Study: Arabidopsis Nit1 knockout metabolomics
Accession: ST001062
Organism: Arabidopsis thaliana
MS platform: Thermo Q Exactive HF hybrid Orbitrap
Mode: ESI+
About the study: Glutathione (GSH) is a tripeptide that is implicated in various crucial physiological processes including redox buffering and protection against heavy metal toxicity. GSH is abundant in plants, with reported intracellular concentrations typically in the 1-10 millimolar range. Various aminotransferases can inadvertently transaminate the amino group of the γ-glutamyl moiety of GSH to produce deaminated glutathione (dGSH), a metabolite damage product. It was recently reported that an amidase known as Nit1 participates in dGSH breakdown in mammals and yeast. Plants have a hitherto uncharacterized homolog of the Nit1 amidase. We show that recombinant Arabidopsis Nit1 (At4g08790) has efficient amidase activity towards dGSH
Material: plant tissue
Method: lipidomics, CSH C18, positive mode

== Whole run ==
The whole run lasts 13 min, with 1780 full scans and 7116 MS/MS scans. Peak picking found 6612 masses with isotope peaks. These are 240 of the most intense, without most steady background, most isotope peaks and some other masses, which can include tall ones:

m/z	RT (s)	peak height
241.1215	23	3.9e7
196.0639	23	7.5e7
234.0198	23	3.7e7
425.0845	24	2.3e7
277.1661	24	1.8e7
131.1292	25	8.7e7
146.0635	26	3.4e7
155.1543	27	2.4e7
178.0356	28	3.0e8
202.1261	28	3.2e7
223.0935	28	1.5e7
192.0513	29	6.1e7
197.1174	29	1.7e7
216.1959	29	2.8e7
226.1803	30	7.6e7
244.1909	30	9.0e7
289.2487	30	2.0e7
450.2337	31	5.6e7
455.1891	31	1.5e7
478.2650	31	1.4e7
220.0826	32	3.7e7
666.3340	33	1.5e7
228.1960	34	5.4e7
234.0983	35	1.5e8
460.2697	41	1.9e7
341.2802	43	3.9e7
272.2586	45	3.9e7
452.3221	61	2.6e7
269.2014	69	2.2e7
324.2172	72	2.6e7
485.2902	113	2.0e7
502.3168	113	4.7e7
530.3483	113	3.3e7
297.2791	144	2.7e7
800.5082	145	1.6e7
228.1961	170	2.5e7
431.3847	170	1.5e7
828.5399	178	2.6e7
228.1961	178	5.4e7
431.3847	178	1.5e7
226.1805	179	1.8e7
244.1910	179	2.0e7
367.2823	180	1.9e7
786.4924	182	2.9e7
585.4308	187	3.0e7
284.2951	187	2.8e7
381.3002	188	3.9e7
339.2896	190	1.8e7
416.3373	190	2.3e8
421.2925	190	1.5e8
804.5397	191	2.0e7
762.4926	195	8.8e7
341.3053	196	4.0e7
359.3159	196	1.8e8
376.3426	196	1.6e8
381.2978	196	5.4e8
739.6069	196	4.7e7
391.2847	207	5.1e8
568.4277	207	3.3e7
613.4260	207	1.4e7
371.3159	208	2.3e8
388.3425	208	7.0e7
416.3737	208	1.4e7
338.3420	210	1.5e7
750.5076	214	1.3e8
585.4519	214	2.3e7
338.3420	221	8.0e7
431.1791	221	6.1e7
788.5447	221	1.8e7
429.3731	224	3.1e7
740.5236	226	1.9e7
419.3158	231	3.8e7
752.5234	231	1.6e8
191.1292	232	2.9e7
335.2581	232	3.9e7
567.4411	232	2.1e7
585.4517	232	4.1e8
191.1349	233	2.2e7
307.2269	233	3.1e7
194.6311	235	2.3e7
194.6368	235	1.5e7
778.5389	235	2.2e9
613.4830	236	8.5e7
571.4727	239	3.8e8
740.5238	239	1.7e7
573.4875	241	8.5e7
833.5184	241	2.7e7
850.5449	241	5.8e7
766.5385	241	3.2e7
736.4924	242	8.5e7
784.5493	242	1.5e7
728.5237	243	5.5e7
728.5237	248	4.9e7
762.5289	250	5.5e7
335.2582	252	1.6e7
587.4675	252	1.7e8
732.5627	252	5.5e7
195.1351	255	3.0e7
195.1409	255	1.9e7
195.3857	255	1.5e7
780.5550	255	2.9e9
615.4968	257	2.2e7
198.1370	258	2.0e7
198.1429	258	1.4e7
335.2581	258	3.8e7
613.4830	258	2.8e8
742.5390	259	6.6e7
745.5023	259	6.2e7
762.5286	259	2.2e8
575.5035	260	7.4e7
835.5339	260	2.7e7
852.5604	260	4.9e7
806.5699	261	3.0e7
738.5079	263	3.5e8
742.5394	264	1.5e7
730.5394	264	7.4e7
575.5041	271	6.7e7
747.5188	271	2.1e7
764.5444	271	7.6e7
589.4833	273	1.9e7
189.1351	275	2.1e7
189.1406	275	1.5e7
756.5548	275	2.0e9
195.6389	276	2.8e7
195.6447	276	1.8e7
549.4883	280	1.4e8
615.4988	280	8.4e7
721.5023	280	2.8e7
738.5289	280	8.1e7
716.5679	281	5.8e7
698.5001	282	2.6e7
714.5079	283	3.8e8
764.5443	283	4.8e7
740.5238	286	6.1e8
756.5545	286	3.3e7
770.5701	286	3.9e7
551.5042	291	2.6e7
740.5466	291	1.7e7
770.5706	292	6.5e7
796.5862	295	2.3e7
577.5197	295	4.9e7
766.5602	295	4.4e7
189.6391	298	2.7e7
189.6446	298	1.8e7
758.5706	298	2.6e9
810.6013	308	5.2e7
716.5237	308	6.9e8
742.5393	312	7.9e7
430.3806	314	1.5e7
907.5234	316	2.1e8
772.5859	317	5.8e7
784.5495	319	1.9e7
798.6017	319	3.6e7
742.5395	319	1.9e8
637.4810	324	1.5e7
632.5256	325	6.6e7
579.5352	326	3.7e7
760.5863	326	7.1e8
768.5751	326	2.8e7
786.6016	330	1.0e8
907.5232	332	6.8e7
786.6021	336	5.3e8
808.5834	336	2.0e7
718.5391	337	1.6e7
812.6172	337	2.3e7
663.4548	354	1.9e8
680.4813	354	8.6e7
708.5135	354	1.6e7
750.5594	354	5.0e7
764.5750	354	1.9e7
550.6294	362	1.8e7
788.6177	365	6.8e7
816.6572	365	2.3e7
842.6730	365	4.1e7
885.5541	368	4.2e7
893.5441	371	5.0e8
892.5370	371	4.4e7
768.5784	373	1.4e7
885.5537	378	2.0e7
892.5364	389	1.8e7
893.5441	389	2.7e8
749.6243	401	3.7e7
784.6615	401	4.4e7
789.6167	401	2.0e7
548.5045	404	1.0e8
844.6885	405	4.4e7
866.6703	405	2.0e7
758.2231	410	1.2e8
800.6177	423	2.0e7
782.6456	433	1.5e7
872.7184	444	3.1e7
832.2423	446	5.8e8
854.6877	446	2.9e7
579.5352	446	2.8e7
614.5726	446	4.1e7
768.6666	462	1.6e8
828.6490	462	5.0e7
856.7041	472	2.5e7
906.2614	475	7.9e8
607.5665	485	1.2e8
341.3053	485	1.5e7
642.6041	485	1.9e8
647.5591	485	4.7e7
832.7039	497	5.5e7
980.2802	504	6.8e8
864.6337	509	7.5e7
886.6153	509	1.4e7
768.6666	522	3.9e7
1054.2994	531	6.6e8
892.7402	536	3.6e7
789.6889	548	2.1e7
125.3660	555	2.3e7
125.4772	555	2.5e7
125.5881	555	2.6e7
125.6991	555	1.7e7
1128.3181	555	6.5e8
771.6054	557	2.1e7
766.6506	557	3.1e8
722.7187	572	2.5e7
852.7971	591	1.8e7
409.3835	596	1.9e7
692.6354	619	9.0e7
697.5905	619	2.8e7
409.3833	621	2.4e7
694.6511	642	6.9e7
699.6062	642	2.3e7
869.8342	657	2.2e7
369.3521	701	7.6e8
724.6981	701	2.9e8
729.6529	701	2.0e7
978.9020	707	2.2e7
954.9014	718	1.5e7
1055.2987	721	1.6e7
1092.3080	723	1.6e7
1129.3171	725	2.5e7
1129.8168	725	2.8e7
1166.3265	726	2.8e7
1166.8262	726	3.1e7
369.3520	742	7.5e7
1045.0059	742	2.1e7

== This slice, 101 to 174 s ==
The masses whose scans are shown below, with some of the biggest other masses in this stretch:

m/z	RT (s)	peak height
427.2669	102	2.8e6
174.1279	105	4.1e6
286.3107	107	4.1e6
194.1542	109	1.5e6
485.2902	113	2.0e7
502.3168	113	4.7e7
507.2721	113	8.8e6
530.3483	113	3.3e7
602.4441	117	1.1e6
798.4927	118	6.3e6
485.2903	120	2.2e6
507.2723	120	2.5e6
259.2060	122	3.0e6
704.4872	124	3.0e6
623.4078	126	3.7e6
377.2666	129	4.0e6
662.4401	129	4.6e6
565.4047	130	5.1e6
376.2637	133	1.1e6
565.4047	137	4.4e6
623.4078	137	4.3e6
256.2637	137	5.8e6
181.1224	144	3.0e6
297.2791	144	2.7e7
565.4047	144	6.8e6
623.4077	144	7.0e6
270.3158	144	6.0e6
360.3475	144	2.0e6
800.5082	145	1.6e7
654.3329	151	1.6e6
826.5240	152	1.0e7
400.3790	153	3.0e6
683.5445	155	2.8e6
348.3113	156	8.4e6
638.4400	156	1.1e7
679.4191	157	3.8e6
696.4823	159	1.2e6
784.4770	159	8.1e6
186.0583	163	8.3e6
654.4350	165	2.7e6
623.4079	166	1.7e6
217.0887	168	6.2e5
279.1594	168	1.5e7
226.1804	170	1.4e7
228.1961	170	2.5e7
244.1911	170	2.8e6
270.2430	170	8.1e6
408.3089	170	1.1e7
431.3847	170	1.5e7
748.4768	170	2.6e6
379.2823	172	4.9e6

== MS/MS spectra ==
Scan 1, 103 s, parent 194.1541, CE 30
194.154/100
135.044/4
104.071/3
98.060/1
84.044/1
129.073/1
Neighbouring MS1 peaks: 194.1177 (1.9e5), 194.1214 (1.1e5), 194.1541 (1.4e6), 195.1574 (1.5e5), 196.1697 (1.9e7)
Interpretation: Ion formula probably C12H20NO+. The call may need more than this one scan.

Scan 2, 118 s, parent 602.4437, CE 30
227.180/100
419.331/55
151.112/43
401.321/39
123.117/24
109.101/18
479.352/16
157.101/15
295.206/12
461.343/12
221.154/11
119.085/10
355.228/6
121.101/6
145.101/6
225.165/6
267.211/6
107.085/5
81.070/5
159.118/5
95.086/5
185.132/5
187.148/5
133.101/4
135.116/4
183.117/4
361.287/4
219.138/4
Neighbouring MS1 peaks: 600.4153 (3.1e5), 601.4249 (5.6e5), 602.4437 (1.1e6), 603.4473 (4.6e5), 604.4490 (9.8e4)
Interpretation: By mass alone: 157.101 C12H13+, 151.112 C10H15O+, 145.101 C11H13+, 123.117 C9H15+, 121.101 C9H13+, 119.085 C9H11+, 109.101 C8H13+, 107.085 C8H11+, 95.086 C7H11+, 81.070 C6H9+.

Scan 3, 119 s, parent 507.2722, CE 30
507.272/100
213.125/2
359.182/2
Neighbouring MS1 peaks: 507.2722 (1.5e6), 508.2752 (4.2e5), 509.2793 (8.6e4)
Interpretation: [M+Na]+ of C29H40O6; best candidate, uncertain: CCCc1ccc(C2OC(C(O)CO)C3OC(c4ccc(CCC)cc4)OC(CCC)C3O2)cc1. Estimated probability 0.54.
Peaks: 507.272 C29H40NaO6+ (precursor) | 213.125 C13H18NaO+
Structure candidates for C29H40O6 [M+Na]+, most likely first: CCCc1ccc(C2OC(C(O)CO)C3OC(c4ccc(CCC)cc4)OC(CCC)C3O2)cc1, p=0.54 | something else, p=0.46

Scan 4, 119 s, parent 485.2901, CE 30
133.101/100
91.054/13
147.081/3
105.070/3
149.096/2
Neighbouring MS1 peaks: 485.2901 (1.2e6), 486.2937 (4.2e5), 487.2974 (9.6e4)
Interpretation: Elutes with scan 3, and together they fit one molecule, C29H40O6, as [M+Na]+ there and [M+H]+ here. C29H40O6, [M+H]+: CCCc1ccc(C2OC(C(O)CO)C3OC(c4ccc(CCC)cc4)OC(CCC)C3O2)cc1 or an isomer (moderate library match). Compound class: Benzenoids / Benzene and substituted derivatives.
Peaks: 149.096 C10H13O+ | 147.081 C10H11O+ | 133.101 C10H13+ | 105.070 C8H9+ | 91.054 C7H7+

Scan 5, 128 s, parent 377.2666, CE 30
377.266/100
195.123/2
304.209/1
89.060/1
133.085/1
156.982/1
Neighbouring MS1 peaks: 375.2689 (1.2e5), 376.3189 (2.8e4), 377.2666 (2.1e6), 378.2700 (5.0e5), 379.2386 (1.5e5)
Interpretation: Composition C21H38NaO4+; not identified further. Another ion of the same compound would help confirm this.

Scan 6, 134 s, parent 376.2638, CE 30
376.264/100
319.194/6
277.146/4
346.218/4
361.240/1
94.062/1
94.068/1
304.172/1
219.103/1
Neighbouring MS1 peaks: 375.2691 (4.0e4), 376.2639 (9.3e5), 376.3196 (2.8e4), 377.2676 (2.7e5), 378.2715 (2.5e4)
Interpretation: Composition C26H34NO+; not identified further. This scan alone may not settle the call. Estimated probability 0.96.
Peaks: 376.264 C26H34NO+ (precursor) | 361.240 C25H31NO+• | 319.194 C22H25NO+• | 277.146 C19H19NO+•

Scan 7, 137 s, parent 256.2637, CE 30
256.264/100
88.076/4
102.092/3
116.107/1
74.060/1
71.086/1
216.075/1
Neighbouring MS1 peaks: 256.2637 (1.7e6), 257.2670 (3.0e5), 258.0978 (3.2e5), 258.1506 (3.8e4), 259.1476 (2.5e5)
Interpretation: Likely Palmitamide, CCCCCCCCCCCCCCCC(N)=O or a close isomer (C16H33NO, [M+H]+). Estimated probability 0.75. Likely class: Fatty Acyls.
Peaks: 256.264 C16H34NO+ (precursor) | 116.107 C6H14NO+ (loss of C10H20) | 102.092 C5H12NO+ (loss of C11H22) | 88.076 C4H10NO+ (loss of C12H24) | 74.060 C3H8NO+ (loss of C13H26) | 71.086 C5H11+ (loss of C11H23NO)

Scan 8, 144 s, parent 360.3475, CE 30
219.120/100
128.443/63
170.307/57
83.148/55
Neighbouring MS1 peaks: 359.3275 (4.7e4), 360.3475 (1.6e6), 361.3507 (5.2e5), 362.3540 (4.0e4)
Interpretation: Ion formula probably C21H46NO3+. This scan alone may not settle the call. Some main peaks are unassigned, so the spectrum may be mixed.

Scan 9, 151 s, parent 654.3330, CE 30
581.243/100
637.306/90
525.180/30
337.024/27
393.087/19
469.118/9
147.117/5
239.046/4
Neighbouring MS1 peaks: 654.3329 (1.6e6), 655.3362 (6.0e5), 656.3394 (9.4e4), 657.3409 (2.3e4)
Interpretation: [M+NH4]+ of C33H50O8P2; best candidate, uncertain: CC(C)(C)c1ccc(OP2(=O)OCC3(CO2)COP(=O)(Oc2ccc(C(C)(C)C)cc2C(C)(C)C)OC3)c(C(C)(C)C)c1. Estimated probability 0.66. Likely class: Organic phosphoric acids and derivatives.
Peaks: 637.306 C33H51O8P2+ (loss of NH3) | 581.243 C29H43O8P2+ (loss of C4H11N) | 525.180 C25H35O8P2+ (loss of C8H19N) | 469.118 C21H27O8P2+ (loss of C12H27N) | 393.087 C15H23O8P2+ | 337.024 C11H15O8P2+ | 147.117 C11H15+
Structure candidates for C33H50O8P2 [M+NH4]+, most likely first: CC(C)(C)c1ccc(OP2(=O)OCC3(CO2)COP(=O)(Oc2ccc(C(C)(C)C)cc2C(C)(C)C)OC3)c(C(C)(C)C)c1, p=0.66 | something else, p=0.34

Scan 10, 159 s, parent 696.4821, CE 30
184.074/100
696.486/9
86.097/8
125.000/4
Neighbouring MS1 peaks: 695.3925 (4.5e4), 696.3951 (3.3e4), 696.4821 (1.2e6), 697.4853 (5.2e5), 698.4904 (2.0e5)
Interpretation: Tentatively the lipid PC 27:0;O2 (C35H70NO10P, [M+H]+). Estimated probability 0.79.
Peaks: 696.486 C35H71NO10P+ (precursor) | 184.074 C5H15NO4P+ | 86.097 C5H12N+

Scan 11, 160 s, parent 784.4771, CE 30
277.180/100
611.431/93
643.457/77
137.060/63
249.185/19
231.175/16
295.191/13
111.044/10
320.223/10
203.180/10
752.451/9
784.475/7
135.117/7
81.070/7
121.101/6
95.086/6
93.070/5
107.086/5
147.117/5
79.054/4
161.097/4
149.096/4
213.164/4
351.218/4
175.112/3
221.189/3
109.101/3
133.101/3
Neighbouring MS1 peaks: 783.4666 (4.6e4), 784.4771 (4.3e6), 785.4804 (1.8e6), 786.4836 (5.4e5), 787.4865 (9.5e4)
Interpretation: Ion C41H71NO11P+, likely [M+H]+ of C41H70NO11P; structure open. Estimated probability 0.81. Likely class: Glycerophospholipids. Another ion of the same compound would help confirm this.
Peaks: 784.475 C41H71NO11P+ (precursor) | 752.451 C40H67NO10P+ (loss of CH4O) | 643.457 C39H63O7+ (loss of C2H8NO4P) | 611.431 C38H59O6+ | 320.223 C19H30NO3+ | 295.191 C17H27O4+ | 277.180 C17H25O3+ | 249.185 C16H25O2+ | 231.175 C16H23O+ | 203.180 C15H23+ | 161.097 C11H13O+ | 149.096 C10H13O+ | 147.117 C11H15+ | 137.060 C8H9O2+ | 135.117 C10H15+ | 121.101 C9H13+ | 111.044 C6H7O2+ | 107.086 C8H11+ | 95.086 C7H11+ | 93.070 C7H9+ | 81.070 C6H9+ | 79.054 C6H7+

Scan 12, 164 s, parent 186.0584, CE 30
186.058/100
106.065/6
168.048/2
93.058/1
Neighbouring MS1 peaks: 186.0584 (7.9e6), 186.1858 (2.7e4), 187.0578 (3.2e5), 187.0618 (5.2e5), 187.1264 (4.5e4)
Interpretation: Ion formula probably C8H12NO2S+. The call may need more than this one scan. Estimated probability 0.81.
Peaks: 186.058 C8H12NO2S+ (precursor) | 168.048 C8H10NOS+ (loss of H2O) | 106.065 C7H8N+ (loss of CH4O2S) | 93.058 C6H7N+•

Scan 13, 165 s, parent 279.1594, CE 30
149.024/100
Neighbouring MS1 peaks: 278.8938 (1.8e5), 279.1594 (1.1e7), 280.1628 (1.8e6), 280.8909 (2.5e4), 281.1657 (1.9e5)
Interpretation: [M+H]+ of C16H22O4; a weak lead is Dibutyl phthalate, CCCCOC(=O)c1ccccc1C(=O)OCCCC or something close to it. Estimated probability 0.61. Likely class: Benzene and substituted derivatives.
Peaks: 149.024 C8H5O3+ (loss of C8H18O)
Structure candidates for C16H22O4 [M+H]+, most likely first: Dibutyl phthalate, CCCCOC(=O)c1ccccc1C(=O)OCCCC, p=0.48 | Diisobutyl phthalate, CC(C)COC(=O)c1ccccc1C(=O)OCC(C)C, p=0.06 | Octyl hydrogen phthalate, CCCCCCCCOC(=O)c1ccccc1C(=O)O, p=0.05 | something else, p=0.41

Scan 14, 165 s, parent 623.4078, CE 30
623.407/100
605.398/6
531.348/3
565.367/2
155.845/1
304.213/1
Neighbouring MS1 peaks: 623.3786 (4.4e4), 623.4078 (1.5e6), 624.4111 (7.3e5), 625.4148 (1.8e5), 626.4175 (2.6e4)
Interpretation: Ion C40H56NaO4+, likely [M+Na]+ of C40H56O4; structure open. Estimated probability 0.90. Likely class: Prenol lipids.
Peaks: 623.407 C40H56NaO4+ (precursor) | 605.398 C40H54NaO3+ (loss of H2O) | 531.348 C35H47O4+ (loss of C5H9Na)
Structure candidates for C40H56O4 [M+Na]+, most likely first: 9'-cis-neoxanthin, CC(C=C=C1C(C)(C)CC(O)CC1(C)O)=CC=CC(C)=CC=CC=C(C)C=CC=C(C)C=CC12OC1(C)CC(O)CC2(C)C, p=0.12 | CC(=O)CC(O)CC(C)=C(C)CC(=O)C(C)=CC=CC(C)=CC=CC=C(C)C=CC=C(C)C=CC1=C(C)CC(O)CC1(C)C (in silico), p=0.05 | capsorubin, CC(C=CC=C(C)C=CC(=O)C1(C)CC(O)CC1(C)C)=CC=CC=C(C)C=CC=C(C)C=CC(=O)C1(C)CC(O)CC1(C)C, p=0.03 | something else, p=0.80

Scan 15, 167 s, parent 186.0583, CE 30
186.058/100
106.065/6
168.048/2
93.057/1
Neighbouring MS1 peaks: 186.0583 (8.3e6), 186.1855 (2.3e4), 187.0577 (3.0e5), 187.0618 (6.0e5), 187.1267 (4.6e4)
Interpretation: Ion formula probably C8H12NO2S+. The call may need more than this one scan. Estimated probability 0.74.
Peaks: 186.058 C8H12NO2S+ (precursor) | 168.048 C8H10NOS+ (loss of H2O) | 106.065 C7H8N+ (loss of CH4O2S) | 93.057 C6H7N+•

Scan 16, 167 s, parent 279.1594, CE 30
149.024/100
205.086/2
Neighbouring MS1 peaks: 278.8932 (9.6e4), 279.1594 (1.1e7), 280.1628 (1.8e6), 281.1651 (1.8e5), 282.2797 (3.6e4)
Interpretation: [M+H]+ of C16H22O4; a weak lead is Dibutyl phthalate, CCCCOC(=O)c1ccccc1C(=O)OCCCC or something close to it. Estimated probability 0.63. Likely class: Benzene and substituted derivatives.
Peaks: 149.024 C8H5O3+ (loss of C8H18O)
Structure candidates for C16H22O4 [M+H]+, most likely first: Dibutyl phthalate, CCCCOC(=O)c1ccccc1C(=O)OCCCC, p=0.48 | Diisobutyl phthalate, CC(C)COC(=O)c1ccccc1C(=O)OCC(C)C, p=0.07 | Octyl hydrogen phthalate, CCCCCCCCOC(=O)c1ccccc1C(=O)O, p=0.06 | Butyl isobutyl phthalate, CCCCOC(=O)c1ccccc1C(=O)OCC(C)C, p=0.03 | something else, p=0.36

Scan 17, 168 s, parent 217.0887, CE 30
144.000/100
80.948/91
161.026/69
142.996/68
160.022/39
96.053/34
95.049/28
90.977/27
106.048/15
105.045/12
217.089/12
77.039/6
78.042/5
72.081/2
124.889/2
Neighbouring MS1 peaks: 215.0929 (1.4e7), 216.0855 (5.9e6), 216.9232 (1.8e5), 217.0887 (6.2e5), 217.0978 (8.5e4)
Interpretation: Precursor loses C4H8 to 161.026. By mass alone: 95.049 C6H7O+.

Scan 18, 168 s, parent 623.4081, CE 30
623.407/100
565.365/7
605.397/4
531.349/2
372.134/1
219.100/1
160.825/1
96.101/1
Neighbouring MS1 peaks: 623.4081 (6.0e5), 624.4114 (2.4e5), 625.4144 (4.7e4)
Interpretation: Ion C40H56NaO4+, likely [M+Na]+ of C40H56O4; structure open. Estimated probability 0.87.
Peaks: 623.407 C40H56NaO4+ (precursor) | 605.397 C40H54NaO3+ (loss of H2O) | 565.365 C37H50NaO3+ (loss of C3H6O) | 531.349 C35H47O4+ (loss of C5H9Na) | 372.134 C22H21NaO4+• | 219.100 C11H16NaO3+
Structure candidates for C40H56O4 [M+Na]+, most likely first: 9'-cis-neoxanthin, CC(C=C=C1C(C)(C)CC(O)CC1(C)O)=CC=CC(C)=CC=CC=C(C)C=CC=C(C)C=CC12OC1(C)CC(O)CC2(C)C, p=0.12 | CC(=O)CC(O)CC(C)=C(C)CC(=O)C(C)=CC=CC(C)=CC=CC=C(C)C=CC=C(C)C=CC1=C(C)CC(O)CC1(C)C (in silico), p=0.05 | capsorubin, CC(C=CC=C(C)C=CC(=O)C1(C)CC(O)CC1(C)C)=CC=CC=C(C)C=CC=C(C)C=CC(=O)C1(C)CC(O)CC1(C)C, p=0.03 | something else, p=0.80

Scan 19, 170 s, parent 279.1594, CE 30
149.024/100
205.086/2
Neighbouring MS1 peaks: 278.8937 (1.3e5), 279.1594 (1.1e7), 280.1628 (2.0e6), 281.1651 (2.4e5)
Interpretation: [M+H]+ of C16H22O4; a weak lead is Dibutyl phthalate, CCCCOC(=O)c1ccccc1C(=O)OCCCC or something close to it. Estimated probability 0.61.
Peaks: 149.024 C8H5O3+ (loss of C8H18O)
Structure candidates for C16H22O4 [M+H]+, most likely first: Dibutyl phthalate, CCCCOC(=O)c1ccccc1C(=O)OCCCC, p=0.48 | Diisobutyl phthalate, CC(C)COC(=O)c1ccccc1C(=O)OCC(C)C, p=0.06 | Octyl hydrogen phthalate, CCCCCCCCOC(=O)c1ccccc1C(=O)O, p=0.05 | Butyl isobutyl phthalate, CCCCOC(=O)c1ccccc1C(=O)OCC(C)C, p=0.04 | something else, p=0.37

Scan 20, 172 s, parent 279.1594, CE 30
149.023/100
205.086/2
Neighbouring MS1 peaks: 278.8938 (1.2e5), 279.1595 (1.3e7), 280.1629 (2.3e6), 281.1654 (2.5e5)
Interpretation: [M+H]+ of C16H22O4; a weak lead is Dibutyl phthalate, CCCCOC(=O)c1ccccc1C(=O)OCCCC or something close to it. Estimated probability 0.62. Likely class: Benzene and substituted derivatives.
Peaks: 149.023 C8H5O3+ (loss of C8H18O)
Structure candidates for C16H22O4 [M+H]+, most likely first: Dibutyl phthalate, CCCCOC(=O)c1ccccc1C(=O)OCCCC, p=0.48 | Diisobutyl phthalate, CC(C)COC(=O)c1ccccc1C(=O)OCC(C)C, p=0.07 | Octyl hydrogen phthalate, CCCCCCCCOC(=O)c1ccccc1C(=O)O, p=0.06 | Butyl isobutyl phthalate, CCCCOC(=O)c1ccccc1C(=O)OCC(C)C, p=0.03 | something else, p=0.36

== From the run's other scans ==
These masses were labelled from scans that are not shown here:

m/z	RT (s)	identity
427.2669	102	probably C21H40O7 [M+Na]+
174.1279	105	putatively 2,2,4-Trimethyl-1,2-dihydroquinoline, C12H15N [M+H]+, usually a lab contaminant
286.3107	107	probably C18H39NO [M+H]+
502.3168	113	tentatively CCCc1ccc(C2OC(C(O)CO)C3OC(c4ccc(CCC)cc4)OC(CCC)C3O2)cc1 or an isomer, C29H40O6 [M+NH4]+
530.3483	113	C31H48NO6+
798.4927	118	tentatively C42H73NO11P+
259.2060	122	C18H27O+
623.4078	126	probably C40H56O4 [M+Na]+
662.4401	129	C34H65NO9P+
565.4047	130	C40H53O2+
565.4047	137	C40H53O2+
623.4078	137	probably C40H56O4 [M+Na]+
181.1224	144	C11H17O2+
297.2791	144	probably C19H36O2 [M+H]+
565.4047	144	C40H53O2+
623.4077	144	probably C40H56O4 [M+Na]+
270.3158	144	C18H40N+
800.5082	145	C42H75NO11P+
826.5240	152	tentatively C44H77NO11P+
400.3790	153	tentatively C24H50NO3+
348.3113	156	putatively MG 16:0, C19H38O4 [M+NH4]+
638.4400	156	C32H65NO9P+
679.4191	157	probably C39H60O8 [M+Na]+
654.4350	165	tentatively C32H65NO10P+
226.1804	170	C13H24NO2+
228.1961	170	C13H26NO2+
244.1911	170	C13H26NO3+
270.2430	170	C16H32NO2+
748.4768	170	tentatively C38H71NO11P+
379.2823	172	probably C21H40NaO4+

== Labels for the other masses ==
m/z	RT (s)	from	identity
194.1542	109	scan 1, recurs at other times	tentatively C12H20NO+ (perhaps background, or a peak's tail)
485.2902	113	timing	probably [M+H]+ of the molecule that gives 502.3168 (C29H40O6)
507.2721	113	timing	probably [M+Na]+ of the molecule that gives 502.3168 (C29H40O6)
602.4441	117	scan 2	no label
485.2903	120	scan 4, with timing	probably [M+H]+ of the molecule that gives 507.2723 (C29H40O6)
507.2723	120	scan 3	tentatively CCCc1ccc(C2OC(C(O)CO)C3OC(c4ccc(CCC)cc4)OC(CCC)C3O2)cc1, C29H40O6 [M+Na]+
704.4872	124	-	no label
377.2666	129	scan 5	probably C21H38NaO4+
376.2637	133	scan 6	probably C26H34NO+
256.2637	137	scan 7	likely Palmitamide or an isomer, C16H33NO [M+H]+, usually a lab contaminant
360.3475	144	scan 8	tentatively C21H46NO3+ (the spectrum may be mixed)
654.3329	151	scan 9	tentatively CC(C)(C)c1ccc(OP2(=O)OCC3(CO2)COP(=O)(Oc2ccc(C(C)(C)C)cc2C(C)(C)C)OC3)c(C(C)(C)C)c1, C33H50O8P2 [M+NH4]+, usually a lab contaminant
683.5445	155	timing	probably [2M+Na]+ of the molecule that gives 348.3113 (putatively MG 16:0)
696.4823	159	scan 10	tentatively PC 27:0;O2, C35H70NO10P [M+H]+
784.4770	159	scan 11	probably C41H70NO11P [M+H]+
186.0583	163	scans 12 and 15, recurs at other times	tentatively C8H12NO2S+ (perhaps background, or a peak's tail)
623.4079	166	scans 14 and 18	probably C40H56O4 [M+Na]+
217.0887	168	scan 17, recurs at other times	no label (perhaps background, or a peak's tail)
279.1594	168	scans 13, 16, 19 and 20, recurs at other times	tentatively Dibutyl phthalate or an isomer, C16H22O4 [M+H]+, usually a lab contaminant (perhaps background, or a peak's tail)
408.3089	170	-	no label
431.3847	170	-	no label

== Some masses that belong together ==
- At 113 s, 3 masses probably come from one molecule, tentatively CCCc1ccc(C2OC(C(O)CO)C3OC(c4ccc(CCC)cc4)OC(CCC)C3O2)cc1 or an isomer (C29H40O6): 502.3168 [M+NH4]+, 485.2902 [M+H]+ and 507.2721 [M+Na]+.
- At 120 s, 2 masses probably come from one molecule, tentatively CCCc1ccc(C2OC(C(O)CO)C3OC(c4ccc(CCC)cc4)OC(CCC)C3O2)cc1 (C29H40O6): 507.2723 [M+Na]+ and 485.2903 [M+H]+.
- At 156 s, 2 masses probably come from one molecule, putatively MG 16:0 (C19H38O4): 348.3113 [M+NH4]+ and 683.5445 [2M+Na]+.